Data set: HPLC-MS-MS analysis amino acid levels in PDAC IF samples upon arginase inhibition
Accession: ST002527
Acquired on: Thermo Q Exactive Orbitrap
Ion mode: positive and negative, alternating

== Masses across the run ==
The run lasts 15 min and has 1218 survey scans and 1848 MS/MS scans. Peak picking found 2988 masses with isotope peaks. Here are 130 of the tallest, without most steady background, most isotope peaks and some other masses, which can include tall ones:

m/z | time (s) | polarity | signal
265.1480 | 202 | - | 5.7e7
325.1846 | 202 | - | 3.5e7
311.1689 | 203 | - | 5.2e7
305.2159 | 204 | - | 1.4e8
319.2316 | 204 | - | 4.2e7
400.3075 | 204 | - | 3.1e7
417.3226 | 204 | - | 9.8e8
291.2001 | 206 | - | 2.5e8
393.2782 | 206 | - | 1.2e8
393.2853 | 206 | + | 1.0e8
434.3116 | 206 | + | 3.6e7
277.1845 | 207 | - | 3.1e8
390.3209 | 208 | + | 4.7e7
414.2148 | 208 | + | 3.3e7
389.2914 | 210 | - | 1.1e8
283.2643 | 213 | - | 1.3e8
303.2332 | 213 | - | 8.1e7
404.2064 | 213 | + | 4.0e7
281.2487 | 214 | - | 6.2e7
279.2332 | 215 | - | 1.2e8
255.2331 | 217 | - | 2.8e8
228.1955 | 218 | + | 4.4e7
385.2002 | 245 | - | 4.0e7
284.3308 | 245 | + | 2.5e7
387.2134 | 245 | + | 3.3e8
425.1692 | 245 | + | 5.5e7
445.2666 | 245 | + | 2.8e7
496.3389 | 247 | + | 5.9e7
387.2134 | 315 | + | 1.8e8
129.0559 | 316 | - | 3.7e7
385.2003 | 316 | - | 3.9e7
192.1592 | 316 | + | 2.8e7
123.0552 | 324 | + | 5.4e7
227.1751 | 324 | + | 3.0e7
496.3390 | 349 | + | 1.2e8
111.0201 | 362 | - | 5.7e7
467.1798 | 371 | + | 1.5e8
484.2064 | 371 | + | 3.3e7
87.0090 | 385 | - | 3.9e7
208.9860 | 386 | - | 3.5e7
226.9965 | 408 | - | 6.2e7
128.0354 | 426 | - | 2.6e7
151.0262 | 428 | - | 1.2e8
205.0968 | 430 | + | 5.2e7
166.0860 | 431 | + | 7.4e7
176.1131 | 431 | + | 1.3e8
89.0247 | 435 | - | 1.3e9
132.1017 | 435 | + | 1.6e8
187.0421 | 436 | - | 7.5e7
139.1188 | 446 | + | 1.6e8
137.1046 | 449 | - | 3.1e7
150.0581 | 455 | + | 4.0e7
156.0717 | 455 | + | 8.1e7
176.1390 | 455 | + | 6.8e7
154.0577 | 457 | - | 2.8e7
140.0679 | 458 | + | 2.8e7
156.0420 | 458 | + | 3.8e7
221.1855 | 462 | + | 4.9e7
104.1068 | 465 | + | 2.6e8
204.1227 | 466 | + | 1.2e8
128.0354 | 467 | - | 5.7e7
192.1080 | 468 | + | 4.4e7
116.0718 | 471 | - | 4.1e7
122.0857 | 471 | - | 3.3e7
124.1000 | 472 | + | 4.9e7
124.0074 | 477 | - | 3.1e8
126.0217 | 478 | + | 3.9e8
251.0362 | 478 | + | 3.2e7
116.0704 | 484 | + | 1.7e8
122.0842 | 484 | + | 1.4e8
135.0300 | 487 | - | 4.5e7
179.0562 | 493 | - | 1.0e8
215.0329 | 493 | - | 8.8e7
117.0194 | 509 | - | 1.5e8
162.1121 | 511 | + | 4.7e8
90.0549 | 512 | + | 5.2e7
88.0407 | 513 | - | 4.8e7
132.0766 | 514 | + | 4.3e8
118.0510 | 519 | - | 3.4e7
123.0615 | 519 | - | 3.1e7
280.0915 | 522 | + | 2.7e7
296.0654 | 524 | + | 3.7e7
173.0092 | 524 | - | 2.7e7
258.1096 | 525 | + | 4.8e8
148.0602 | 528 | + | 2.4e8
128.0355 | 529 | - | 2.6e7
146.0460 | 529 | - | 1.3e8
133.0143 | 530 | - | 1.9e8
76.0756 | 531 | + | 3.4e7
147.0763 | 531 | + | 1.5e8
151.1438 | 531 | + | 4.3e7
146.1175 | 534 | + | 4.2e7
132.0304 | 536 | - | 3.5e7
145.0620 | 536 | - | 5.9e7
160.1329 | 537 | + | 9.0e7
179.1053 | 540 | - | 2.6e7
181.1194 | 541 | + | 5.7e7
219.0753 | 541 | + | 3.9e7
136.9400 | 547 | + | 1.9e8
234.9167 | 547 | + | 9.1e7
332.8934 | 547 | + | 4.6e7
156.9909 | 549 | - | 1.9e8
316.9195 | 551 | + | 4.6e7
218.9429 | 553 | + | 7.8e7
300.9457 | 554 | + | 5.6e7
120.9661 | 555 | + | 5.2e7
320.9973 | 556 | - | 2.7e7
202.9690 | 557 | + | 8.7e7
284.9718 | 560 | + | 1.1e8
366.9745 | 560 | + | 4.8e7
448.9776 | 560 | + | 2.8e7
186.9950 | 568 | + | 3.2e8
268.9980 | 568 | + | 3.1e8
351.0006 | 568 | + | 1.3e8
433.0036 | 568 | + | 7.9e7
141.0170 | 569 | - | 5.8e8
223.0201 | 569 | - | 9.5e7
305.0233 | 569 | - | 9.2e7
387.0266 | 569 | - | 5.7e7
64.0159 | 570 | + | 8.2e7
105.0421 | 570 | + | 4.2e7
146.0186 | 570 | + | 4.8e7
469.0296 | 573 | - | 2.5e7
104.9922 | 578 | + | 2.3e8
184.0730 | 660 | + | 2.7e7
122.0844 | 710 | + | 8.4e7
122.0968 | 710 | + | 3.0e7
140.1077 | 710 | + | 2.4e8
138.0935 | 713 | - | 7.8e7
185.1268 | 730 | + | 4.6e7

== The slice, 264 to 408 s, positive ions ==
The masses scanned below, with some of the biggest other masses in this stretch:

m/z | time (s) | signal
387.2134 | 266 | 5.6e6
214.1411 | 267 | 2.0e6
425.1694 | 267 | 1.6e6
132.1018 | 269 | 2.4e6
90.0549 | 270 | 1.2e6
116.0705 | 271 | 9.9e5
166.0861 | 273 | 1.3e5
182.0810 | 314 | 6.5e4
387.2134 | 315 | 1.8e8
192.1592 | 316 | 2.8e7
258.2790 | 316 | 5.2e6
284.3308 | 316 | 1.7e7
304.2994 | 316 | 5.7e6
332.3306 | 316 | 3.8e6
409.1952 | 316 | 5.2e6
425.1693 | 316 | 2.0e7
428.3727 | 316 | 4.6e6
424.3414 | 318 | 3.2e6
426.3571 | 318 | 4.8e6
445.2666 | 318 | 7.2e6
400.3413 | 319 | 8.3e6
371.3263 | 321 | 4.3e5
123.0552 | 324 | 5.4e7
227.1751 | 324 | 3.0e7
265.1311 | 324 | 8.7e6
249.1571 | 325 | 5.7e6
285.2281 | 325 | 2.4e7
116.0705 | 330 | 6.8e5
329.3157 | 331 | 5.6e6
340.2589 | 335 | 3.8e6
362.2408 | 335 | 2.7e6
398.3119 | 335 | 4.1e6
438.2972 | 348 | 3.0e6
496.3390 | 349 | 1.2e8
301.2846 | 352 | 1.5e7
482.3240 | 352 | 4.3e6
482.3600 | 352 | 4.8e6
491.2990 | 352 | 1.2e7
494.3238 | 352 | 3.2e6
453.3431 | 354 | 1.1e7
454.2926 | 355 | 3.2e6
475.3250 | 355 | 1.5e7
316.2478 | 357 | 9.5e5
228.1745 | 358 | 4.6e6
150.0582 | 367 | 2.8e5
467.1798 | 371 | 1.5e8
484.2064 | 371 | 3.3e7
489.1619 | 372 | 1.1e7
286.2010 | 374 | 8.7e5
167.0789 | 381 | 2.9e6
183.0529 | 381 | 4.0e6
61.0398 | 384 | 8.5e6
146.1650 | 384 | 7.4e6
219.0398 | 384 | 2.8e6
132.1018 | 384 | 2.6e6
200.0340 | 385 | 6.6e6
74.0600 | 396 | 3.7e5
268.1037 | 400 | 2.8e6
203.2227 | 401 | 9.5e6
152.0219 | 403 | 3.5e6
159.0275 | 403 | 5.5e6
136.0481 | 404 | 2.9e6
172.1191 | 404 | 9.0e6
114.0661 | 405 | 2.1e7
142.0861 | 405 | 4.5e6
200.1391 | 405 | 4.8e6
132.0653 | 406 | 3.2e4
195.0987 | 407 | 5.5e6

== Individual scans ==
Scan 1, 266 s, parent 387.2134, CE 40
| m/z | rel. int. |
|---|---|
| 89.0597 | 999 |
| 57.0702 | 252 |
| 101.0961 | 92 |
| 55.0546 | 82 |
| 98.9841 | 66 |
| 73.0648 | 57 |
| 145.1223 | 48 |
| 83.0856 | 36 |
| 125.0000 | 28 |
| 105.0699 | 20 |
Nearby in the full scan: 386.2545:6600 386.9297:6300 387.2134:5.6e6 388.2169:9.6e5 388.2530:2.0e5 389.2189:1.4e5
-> Tentatively bis[2-(2-butoxyethoxy)ethyl] hydrogen phosphate, CCCCOCCOCCOP(=O)(O)OCCOCCOCCCC (C16H35O8P, [M+H]+). Likely class: Organic phosphoric acids and derivatives.
Peak assignments: 55.0546 C4H7+; 57.0702 C4H9+; 73.0648 C4H9O+; 89.0597 C4H9O2+; 98.9841 H4O4P+; 101.0961 C6H13O+; 145.1223 C8H17O2+
Chance of each structure for C16H35O8P [M+H]+: 70% bis[2-(2-butoxyethoxy)ethyl] hydrogen phosphate, CCCCOCCOCCOP(=O)(O)OCCOCCOCCCC; 30% not listed

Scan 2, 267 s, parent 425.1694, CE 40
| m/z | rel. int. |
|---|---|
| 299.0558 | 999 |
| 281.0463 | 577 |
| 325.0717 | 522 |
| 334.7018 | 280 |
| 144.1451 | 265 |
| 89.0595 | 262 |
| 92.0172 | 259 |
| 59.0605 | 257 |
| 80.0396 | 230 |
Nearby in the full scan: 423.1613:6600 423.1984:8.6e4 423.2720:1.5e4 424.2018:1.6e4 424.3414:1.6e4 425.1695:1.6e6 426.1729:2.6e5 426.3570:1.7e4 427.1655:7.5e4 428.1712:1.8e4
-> Low-mass fragments fit 89.0595 C4H9O2+, 59.0605 C2H7N2+. No confident formula. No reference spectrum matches.

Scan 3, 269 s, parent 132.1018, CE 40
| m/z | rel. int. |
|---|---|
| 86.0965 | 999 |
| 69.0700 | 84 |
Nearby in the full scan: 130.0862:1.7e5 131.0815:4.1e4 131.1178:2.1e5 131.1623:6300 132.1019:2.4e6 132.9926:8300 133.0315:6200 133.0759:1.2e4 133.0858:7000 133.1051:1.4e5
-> Tentatively Isoleucine, CCC(C)C(N)C(=O)O or a related isomer (C6H13NO2, [M+H]+). Likely class: Carboxylic acids and derivatives.
Peak assignments: 69.0700 C5H9+ (CH5NO2 lost); 86.0965 C5H12N+ (CH2O2 lost)
Chance of each structure for C6H13NO2 [M+H]+: 32% Isoleucine, CCC(C)C(N)C(=O)O; 9% Leucine, CC(C)CC(N)C(=O)O; 3% Norleucine, CCCCC(N)C(=O)O; 56% not listed

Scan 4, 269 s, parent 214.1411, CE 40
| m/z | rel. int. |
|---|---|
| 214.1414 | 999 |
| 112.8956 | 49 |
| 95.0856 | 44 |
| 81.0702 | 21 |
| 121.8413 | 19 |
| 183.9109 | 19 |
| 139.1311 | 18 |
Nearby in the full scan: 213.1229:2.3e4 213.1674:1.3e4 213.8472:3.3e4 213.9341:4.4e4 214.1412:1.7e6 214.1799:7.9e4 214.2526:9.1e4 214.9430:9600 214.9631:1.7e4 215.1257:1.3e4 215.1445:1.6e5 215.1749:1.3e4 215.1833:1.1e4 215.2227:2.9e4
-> Composition C9H21NNaO3+; not identified further. This ion alone may not settle the call.

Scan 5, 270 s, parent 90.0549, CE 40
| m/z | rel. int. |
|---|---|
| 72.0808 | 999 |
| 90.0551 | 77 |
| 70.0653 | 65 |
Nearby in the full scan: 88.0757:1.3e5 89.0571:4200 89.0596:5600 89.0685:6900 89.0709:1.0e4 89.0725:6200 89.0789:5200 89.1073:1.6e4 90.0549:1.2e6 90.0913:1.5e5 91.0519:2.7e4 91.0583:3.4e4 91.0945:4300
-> Composition C3H8NO2+; not identified further. Much of the strong signal is not assigned to this ion.

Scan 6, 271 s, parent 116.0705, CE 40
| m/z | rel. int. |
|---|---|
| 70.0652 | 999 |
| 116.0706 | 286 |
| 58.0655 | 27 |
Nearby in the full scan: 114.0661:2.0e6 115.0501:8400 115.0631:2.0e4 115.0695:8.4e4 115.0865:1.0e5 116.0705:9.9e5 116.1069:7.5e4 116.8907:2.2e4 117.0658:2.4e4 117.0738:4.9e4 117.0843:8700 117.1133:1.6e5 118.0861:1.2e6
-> Tentatively Proline, O=C(O)C1CCCN1 (C5H9NO2, [M+H]+). Likely class: Carboxylic acids and derivatives.
Peak assignments: 70.0652 C4H8N+ (CH2O2 lost); 116.0706 C5H10NO2+ (precursor)
Chance of each structure for C5H9NO2 [M+H]+: 59% Proline, O=C(O)C1CCCN1; 41% not listed

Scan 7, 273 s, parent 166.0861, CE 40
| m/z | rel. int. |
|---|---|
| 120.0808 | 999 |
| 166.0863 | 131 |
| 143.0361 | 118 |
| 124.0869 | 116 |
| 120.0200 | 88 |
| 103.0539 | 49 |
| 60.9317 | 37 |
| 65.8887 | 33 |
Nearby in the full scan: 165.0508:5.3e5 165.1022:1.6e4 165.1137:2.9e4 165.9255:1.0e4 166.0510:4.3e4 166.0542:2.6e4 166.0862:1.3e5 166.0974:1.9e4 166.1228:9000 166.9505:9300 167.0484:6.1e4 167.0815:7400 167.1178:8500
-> Likely Phenylalanine, NC(Cc1ccccc1)C(=O)O (C9H11NO2, [M+H]+).
Peak assignments: 103.0539 C8H7+ (CH5NO2 lost); 120.0808 C8H10N+ phenylalanine immonium; 166.0863 C9H12NO2+ (precursor)
Chance of each structure for C9H11NO2 [M+H]+: 71% Phenylalanine, NC(Cc1ccccc1)C(=O)O; 29% not listed

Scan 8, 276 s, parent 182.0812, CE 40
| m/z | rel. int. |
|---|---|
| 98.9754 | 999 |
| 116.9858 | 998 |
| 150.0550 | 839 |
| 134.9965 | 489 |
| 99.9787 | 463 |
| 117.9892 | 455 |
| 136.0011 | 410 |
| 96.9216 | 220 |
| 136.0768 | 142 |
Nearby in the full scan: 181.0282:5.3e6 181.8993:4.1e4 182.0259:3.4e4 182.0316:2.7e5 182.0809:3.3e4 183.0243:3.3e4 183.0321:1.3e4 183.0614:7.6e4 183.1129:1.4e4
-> Ion formula probably C9H12NO3+. Much of the strong signal is not assigned to this ion. The spectrum may be mixed.

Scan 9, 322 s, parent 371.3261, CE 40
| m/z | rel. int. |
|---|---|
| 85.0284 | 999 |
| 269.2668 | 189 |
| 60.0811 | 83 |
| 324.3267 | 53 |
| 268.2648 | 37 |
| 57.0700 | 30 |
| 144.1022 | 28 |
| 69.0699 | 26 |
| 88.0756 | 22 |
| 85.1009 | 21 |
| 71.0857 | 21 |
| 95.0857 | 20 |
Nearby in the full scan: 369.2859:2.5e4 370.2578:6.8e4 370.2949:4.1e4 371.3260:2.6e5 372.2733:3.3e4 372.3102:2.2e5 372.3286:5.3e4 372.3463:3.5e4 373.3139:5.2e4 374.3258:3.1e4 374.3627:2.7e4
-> Ion formula probably C21H43N2O3+. Likely class: Fatty Acyls.
Peak assignments: 60.0811 C3H10N+; 85.0284 C4H5O2+

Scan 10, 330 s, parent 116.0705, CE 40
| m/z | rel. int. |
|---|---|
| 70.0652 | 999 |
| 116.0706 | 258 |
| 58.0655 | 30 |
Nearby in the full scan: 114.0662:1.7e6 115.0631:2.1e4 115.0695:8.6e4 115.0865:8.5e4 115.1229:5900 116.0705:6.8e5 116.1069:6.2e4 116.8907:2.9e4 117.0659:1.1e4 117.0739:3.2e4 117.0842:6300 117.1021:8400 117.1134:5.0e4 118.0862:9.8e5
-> Tentatively Proline, O=C(O)C1CCCN1 (C5H9NO2, [M+H]+). Likely class: Carboxylic acids and derivatives.
Peak assignments: 70.0652 C4H8N+ (CH2O2 lost); 116.0706 C5H10NO2+ (precursor)
Chance of each structure for C5H9NO2 [M+H]+: 59% Proline, O=C(O)C1CCCN1; 41% not listed

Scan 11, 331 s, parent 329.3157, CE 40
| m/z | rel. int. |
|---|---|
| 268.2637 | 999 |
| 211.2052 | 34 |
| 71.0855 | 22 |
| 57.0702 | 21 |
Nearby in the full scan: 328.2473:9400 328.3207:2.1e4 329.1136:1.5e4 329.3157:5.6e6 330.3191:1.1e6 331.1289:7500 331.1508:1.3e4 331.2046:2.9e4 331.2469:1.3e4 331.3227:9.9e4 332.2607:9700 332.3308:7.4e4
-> Likely N,N-dimethyl-3-(tetradecanoylamino)propan-1-amine oxide, CCCCCCCCCCCCCC(=O)NCCC[N+](C)(C)[O-] or a close isomer (C19H40N2O2, [M+H]+).
Peak assignments: 268.2637 C17H34NO+ (C2H7NO lost)

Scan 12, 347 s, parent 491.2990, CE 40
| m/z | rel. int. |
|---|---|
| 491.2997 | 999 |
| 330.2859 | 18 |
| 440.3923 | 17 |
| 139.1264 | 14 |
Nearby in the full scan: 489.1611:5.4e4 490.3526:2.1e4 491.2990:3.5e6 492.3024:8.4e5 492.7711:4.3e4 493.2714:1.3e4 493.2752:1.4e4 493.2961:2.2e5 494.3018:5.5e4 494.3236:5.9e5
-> Composition C24H44KN4O4+; not identified further. This ion alone may not settle the call.

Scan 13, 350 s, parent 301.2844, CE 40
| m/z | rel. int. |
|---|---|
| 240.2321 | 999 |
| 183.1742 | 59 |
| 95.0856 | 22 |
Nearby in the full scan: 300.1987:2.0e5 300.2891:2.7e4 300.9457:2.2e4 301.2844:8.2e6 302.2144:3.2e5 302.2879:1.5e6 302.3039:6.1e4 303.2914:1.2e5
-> Likely lauramidopropyl dimethylamine oxide, CCCCCCCCCCCC(=O)NCCC[N+](C)(C)[O-] or a close isomer (C17H36N2O2, [M+H]+). Likely class: Fatty Acyls.
Peak assignments: 183.1742 C12H23O+ (C5H14N2O lost); 240.2321 C15H30NO+ (C2H7NO lost)

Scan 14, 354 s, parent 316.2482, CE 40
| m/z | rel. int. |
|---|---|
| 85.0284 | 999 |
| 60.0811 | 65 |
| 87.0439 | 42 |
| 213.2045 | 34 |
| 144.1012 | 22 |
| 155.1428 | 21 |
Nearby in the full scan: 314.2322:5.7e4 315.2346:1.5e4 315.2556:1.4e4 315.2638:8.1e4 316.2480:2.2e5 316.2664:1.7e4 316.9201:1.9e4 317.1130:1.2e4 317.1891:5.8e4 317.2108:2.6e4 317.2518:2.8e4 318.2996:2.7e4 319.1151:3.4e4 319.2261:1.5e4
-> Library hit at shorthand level: CAR 10:0 | C17H33NO4 | [M+H]+.
Peak assignments: 60.0811 C3H10N+; 85.0284 C4H5O2+; 144.1012 C7H14NO2+ (C10H20O2 lost)

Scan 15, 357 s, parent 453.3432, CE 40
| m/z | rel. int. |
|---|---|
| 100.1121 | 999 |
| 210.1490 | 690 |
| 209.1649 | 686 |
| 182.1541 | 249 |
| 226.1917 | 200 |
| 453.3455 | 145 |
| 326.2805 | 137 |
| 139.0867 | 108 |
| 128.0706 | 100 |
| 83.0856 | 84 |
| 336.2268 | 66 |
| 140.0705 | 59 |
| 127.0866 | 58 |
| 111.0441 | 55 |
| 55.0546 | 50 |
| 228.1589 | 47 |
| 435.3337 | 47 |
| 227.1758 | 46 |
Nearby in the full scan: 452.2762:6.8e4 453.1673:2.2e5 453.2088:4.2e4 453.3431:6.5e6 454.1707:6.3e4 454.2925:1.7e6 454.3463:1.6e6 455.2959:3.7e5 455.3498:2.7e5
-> Comes out with scan 12, and the two masses fit one molecule, C24H44N4O4, as [M+K]+ there and [M+H]+ here. The ion is then C24H45N4O4+.
Peak assignments: 55.0546 C4H7+; 83.0856 C6H11+; 100.1121 C6H14N+; 111.0441 C6H7O2+; 127.0866 C6H11N2O+; 128.0706 C6H10NO2+; 139.0867 C7H11N2O+; 140.0705 C7H10NO2+; 182.1541 C11H20NO+; 209.1649 C12H21N2O+; 210.1490 C12H20NO2+; 226.1917 C12H24N3O+; 227.1758 C12H23N2O2+; 228.1589 C12H22NO3+; 326.2805 C18H36N3O2+ (C6H9NO2 lost); 435.3337 C24H43N4O3+ (H2O lost); 453.3455 C24H45N4O4+ (precursor)

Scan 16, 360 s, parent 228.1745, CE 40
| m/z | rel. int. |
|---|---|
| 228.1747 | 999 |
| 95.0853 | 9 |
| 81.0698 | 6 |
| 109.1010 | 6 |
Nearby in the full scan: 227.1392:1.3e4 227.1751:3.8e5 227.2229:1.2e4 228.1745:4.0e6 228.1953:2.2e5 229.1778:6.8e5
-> Composition C16H22N+; not identified further.
Peak assignments: 81.0698 C6H9+ (C10H13N lost); 95.0853 C7H11+ (C9H11N lost); 109.1010 C8H13+ (C8H9N lost); 228.1747 C16H22N+ (precursor)

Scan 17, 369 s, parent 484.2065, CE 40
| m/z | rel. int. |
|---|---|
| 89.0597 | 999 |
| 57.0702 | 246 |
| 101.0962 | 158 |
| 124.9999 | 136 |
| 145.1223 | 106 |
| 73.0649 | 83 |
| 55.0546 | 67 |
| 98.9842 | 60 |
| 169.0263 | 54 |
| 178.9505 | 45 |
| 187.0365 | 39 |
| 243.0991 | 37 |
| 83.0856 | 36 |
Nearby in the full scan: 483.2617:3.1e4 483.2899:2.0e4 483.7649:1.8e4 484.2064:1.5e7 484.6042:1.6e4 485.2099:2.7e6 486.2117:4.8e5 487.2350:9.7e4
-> Likely formula C16H36O11P2 ([M+NH4]+, ion C16H40NO11P2+). Likely class: Organic phosphoric acids and derivatives.
Peak assignments: 55.0546 C4H7+; 57.0702 C4H9+; 73.0649 C4H9O+; 89.0597 C4H9O2+; 98.9842 H4O4P+; 101.0962 C6H13O+; 124.9999 C2H6O4P+; 145.1223 C8H17O2+; 169.0263 C4H10O5P+
Chance of each structure for C16H36O11P2 [M+NH4]+: 21% CCCCOCCOCCOP(=O)(O)OP(=O)(O)OCCOCCOCCCC (in silico); 79% not listed

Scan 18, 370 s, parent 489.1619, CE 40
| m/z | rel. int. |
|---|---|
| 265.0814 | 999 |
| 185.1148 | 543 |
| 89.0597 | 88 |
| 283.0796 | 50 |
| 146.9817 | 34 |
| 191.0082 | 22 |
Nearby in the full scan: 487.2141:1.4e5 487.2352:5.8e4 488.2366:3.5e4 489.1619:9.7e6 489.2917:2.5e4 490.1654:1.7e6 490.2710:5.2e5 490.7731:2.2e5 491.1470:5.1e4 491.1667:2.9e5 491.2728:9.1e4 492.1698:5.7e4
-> Elutes with scan 17, and the two masses fit one molecule, C16H36O11P2, as [M+NH4]+ there and [M+Na]+ here. That would make the ion C16H36NaO11P2+.
Peak assignments: 89.0597 C4H9O2+; 185.1148 C8H18NaO3+; 265.0814 C8H19NaO6P+
Chance of each structure for C16H36O11P2 [M+Na]+: 21% CCCCOCCOCCOP(=O)(O)OP(=O)(O)OCCOCCOCCCC (in silico); 79% not listed

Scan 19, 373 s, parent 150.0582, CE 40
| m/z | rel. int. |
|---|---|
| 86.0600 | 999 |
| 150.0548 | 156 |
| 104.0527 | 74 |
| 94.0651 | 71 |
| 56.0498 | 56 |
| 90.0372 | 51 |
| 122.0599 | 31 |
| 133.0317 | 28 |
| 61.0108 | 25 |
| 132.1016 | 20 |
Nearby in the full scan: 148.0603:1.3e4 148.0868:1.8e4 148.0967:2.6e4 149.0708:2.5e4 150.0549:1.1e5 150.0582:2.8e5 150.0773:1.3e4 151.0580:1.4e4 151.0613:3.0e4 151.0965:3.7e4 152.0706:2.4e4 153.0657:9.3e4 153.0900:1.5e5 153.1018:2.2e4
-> Tentatively Methionine, CSCCC(N)C(=O)O (C5H11NO2S, [M+H]+).
Peak assignments: 56.0498 C3H6N+ (C2H6O2S lost); 86.0600 C4H8NO+ (CH4OS lost); 90.0372 C3H8NS+ (C2H4O2 lost); 104.0527 C4H10NS+ (CH2O2 lost)
Chance of each structure for C5H11NO2S [M+H]+: 56% Methionine, CSCCC(N)C(=O)O; 44% not listed

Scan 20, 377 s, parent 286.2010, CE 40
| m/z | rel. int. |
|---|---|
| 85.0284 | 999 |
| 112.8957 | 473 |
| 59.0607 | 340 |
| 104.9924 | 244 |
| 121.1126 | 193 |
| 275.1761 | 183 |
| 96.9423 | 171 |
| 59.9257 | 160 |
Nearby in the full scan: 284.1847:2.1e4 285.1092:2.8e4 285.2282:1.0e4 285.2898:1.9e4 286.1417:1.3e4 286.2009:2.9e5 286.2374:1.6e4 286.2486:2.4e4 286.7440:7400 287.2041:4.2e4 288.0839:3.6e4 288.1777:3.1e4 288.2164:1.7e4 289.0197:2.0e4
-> Ion formula probably C15H28NO4+. Much of the strong signal is not assigned to this ion.

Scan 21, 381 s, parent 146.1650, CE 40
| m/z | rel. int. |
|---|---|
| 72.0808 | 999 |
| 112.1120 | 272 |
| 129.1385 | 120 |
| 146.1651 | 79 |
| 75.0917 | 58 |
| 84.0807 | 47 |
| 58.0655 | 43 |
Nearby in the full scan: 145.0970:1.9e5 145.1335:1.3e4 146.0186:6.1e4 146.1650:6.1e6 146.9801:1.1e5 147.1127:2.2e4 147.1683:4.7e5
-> C7H19N3, seen as [M+H]+. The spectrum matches spermidine, NCCCCNCCCN (MSI level 2).
Peak assignments: 58.0655 C3H8N+ (C4H12N2 lost); 72.0808 C4H10N+ (*CCCCN); 75.0917 C3H11N2+ (C4H9N lost); 129.1385 C7H17N2+ (NH3 lost); 146.1651 C7H20N3+ (precursor)

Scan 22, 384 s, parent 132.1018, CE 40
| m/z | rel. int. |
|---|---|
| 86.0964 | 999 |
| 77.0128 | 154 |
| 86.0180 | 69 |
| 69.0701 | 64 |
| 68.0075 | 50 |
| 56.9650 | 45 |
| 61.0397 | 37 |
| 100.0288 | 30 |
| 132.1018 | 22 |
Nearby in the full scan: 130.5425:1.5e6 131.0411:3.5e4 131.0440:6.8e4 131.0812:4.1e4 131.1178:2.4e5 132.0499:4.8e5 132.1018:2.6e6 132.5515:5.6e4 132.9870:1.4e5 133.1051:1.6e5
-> Likely formula C6H13NO2 ([M+H]+, ion C6H14NO2+). Likely class: Carboxylic acids and derivatives.
Peak assignments: 69.0701 C5H9+ (CH5NO2 lost); 86.0964 C5H12N+ (CH2O2 lost); 132.1018 C6H14NO2+ (precursor)
Chance of each structure for C6H13NO2 [M+H]+: 46% Leucine, CC(C)CC(N)C(=O)O; 8% Isoleucine, CCC(C)C(N)C(=O)O; 3% Norleucine, CCCCC(N)C(=O)O; 43% not listed

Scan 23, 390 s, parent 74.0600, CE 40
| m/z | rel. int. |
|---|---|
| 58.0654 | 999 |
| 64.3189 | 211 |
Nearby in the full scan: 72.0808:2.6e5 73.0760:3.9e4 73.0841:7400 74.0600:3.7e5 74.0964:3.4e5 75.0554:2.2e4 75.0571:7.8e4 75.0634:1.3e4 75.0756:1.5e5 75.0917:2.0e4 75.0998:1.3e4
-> Composition C3H8NO+; not identified further. This scan alone may not settle the call.

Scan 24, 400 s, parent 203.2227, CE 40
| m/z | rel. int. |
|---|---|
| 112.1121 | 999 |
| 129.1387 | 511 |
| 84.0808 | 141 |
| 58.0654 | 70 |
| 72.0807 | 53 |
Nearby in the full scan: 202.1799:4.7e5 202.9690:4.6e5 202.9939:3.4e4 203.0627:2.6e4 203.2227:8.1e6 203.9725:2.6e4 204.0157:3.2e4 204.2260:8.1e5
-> Composition C10H27N4+; not identified further. Much of the strong signal is not assigned to this ion.

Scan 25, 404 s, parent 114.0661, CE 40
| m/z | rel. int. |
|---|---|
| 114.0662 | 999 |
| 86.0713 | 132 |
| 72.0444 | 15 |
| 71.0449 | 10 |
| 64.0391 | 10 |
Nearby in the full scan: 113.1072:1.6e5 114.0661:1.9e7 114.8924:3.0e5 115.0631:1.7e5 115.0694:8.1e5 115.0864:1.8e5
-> Likely formula C4H7N3O ([M+H]+, ion C4H8N3O+).
Peak assignments: 72.0444 C3H6NO+ (CH2N2 lost); 86.0713 C3H8N3+ (CO lost); 114.0662 C4H8N3O+ (precursor)
Chance of each structure for C4H7N3O [M+H]+: 28% Creatinine, Cn1cc(O)nc1N; 72% not listed

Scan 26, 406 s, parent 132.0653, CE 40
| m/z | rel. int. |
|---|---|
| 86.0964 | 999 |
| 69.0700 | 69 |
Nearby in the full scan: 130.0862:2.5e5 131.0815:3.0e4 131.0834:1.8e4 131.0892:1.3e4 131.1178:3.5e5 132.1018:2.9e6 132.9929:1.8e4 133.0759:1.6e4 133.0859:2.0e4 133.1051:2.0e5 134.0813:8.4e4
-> Composition C5H10NO3+; not identified further. This scan alone may not settle the call. Much of the strong signal is not assigned to this ion. The spectrum may be mixed.

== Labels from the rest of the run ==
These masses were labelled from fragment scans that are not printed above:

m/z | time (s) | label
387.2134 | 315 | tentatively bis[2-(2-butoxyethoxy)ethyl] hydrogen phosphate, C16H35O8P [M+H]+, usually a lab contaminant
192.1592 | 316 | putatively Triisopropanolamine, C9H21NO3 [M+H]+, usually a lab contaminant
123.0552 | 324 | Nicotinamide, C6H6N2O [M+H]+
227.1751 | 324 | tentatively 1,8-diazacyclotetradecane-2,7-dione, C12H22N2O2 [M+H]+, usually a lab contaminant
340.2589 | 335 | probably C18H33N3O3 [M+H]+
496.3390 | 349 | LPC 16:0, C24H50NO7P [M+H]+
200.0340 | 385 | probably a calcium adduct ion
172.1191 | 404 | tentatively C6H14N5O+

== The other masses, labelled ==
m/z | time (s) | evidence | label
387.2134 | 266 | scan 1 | tentatively bis[2-(2-butoxyethoxy)ethyl] hydrogen phosphate, C16H35O8P [M+H]+, usually a lab contaminant
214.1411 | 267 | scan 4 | probably C9H21NNaO3+
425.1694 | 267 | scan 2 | unlabelled
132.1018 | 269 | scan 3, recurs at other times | tentatively Isoleucine or an isomer, C6H13NO2 [M+H]+ (perhaps background, or a peak's tail)
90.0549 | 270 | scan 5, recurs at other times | probably C3H8NO2+ (the spectrum may be mixed) (perhaps background, or a peak's tail)
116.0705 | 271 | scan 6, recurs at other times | tentatively Proline, C5H9NO2 [M+H]+ (perhaps background, or a peak's tail)
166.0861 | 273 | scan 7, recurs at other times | likely Phenylalanine, C9H11NO2 [M+H]+ (perhaps background, or a peak's tail)
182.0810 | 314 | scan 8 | tentatively C9H12NO3+ (the spectrum may be mixed)
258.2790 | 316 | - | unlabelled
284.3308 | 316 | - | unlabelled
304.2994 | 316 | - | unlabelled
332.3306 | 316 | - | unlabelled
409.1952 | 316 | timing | probably [M+Na]+ of the molecule that gives 387.2134 (C16H35O8P), usually a lab contaminant
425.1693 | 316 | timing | probably [M+K]+ of the molecule that gives 387.2134 (C16H35O8P), usually a lab contaminant
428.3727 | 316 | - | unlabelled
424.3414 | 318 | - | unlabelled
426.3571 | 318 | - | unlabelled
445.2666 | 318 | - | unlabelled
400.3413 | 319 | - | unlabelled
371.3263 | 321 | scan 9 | tentatively C21H43N2O3+
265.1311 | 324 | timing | probably [M+K]+ of the molecule that gives 227.1751 (tentatively 1,8-diazacyclotetradecane-2,7-dione), usually a lab contaminant
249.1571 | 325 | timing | probably [M+Na]+ of the molecule that gives 227.1751 (tentatively 1,8-diazacyclotetradecane-2,7-dione), usually a lab contaminant
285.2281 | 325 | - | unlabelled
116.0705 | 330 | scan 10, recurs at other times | tentatively Proline, C5H9NO2 [M+H]+ (perhaps background, or a peak's tail)
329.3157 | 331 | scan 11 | likely N,N-dimethyl-3-(tetradecanoylamino)propan-1-amine oxide or an isomer, C19H40N2O2 [M+H]+, usually a lab contaminant
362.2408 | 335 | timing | probably [M+Na]+ of the molecule that gives 340.2589 (C18H33N3O3)
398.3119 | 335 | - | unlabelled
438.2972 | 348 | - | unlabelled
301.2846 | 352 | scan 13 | likely lauramidopropyl dimethylamine oxide or an isomer, C17H36N2O2 [M+H]+, usually a lab contaminant
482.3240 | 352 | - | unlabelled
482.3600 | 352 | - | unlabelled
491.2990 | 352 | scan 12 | probably C24H44KN4O4+, which with 453.3431 and 475.3250 fits [M+K]+ of C24H44N4O4
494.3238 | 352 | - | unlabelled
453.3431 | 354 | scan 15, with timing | probably [M+H]+ of the molecule that gives 491.2990 (C24H44N4O4)
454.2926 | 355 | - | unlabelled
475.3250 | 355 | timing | probably [M+Na]+ of the molecule that gives 491.2990 (C24H44N4O4)
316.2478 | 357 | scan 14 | putatively CAR 10:0, C17H33NO4 [M+H]+
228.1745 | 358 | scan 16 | C16H22N+
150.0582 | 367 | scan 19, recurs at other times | tentatively Methionine, C5H11NO2S [M+H]+ (perhaps background, or a peak's tail)
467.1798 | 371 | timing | probably [M+H]+ of the molecule that gives 484.2064 (C16H36O11P2)
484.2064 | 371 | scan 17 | probably C16H36O11P2 [M+NH4]+
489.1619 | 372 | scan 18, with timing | probably [M+Na]+ of the molecule that gives 484.2064 (C16H36O11P2)
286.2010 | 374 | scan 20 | tentatively C15H28NO4+ (the spectrum may be mixed)
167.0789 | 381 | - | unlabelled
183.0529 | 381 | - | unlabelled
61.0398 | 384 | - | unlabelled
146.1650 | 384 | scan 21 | putatively spermidine, C7H19N3 [M+H]+
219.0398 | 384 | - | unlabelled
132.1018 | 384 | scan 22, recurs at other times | probably C6H13NO2 [M+H]+ (perhaps background, or a peak's tail)
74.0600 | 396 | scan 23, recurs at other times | probably C3H8NO+ (perhaps background, or a peak's tail)
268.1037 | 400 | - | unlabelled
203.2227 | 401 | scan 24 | probably C10H27N4+ (the spectrum may be mixed)
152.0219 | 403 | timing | probably [M+K]+ of the molecule that gives 114.0661 (C4H7N3O)
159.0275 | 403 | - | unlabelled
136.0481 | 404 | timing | probably [M+Na]+ of the molecule that gives 114.0661 (C4H7N3O)
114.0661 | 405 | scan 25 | probably C4H7N3O [M+H]+
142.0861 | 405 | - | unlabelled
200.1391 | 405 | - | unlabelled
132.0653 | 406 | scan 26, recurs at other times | probably C5H10NO3+ (the spectrum may be mixed) (perhaps background, or a peak's tail)
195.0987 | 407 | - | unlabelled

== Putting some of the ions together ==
- At 315 s, 3 masses probably come from one molecule, tentatively bis[2-(2-butoxyethoxy)ethyl] hydrogen phosphate (C16H35O8P), usually a lab contaminant: 387.2134 [M+H]+, 409.1952 [M+Na]+ and 425.1693 [M+K]+.
- At 324 s, 3 masses probably come from one molecule, tentatively 1,8-diazacyclotetradecane-2,7-dione (C12H22N2O2), usually a lab contaminant: 227.1751 [M+H]+, 249.1571 [M+Na]+ and 265.1311 [M+K]+.
- At 335 s, 2 masses probably come from one molecule, C18H33N3O3: 340.2589 [M+H]+ and 362.2408 [M+Na]+.
- At 352 s, 3 masses probably come from one molecule, C24H44N4O4: 491.2990 [M+K]+, 453.3431 [M+H]+ and 475.3250 [M+Na]+.
- At 371 s, 3 masses probably come from one molecule, C16H36O11P2: 484.2064 [M+NH4]+, 467.1798 [M+H]+ and 489.1619 [M+Na]+.
- At 405 s, 3 masses probably come from one molecule, C4H7N3O: 114.0661 [M+H]+, 136.0481 [M+Na]+ and 152.0219 [M+K]+.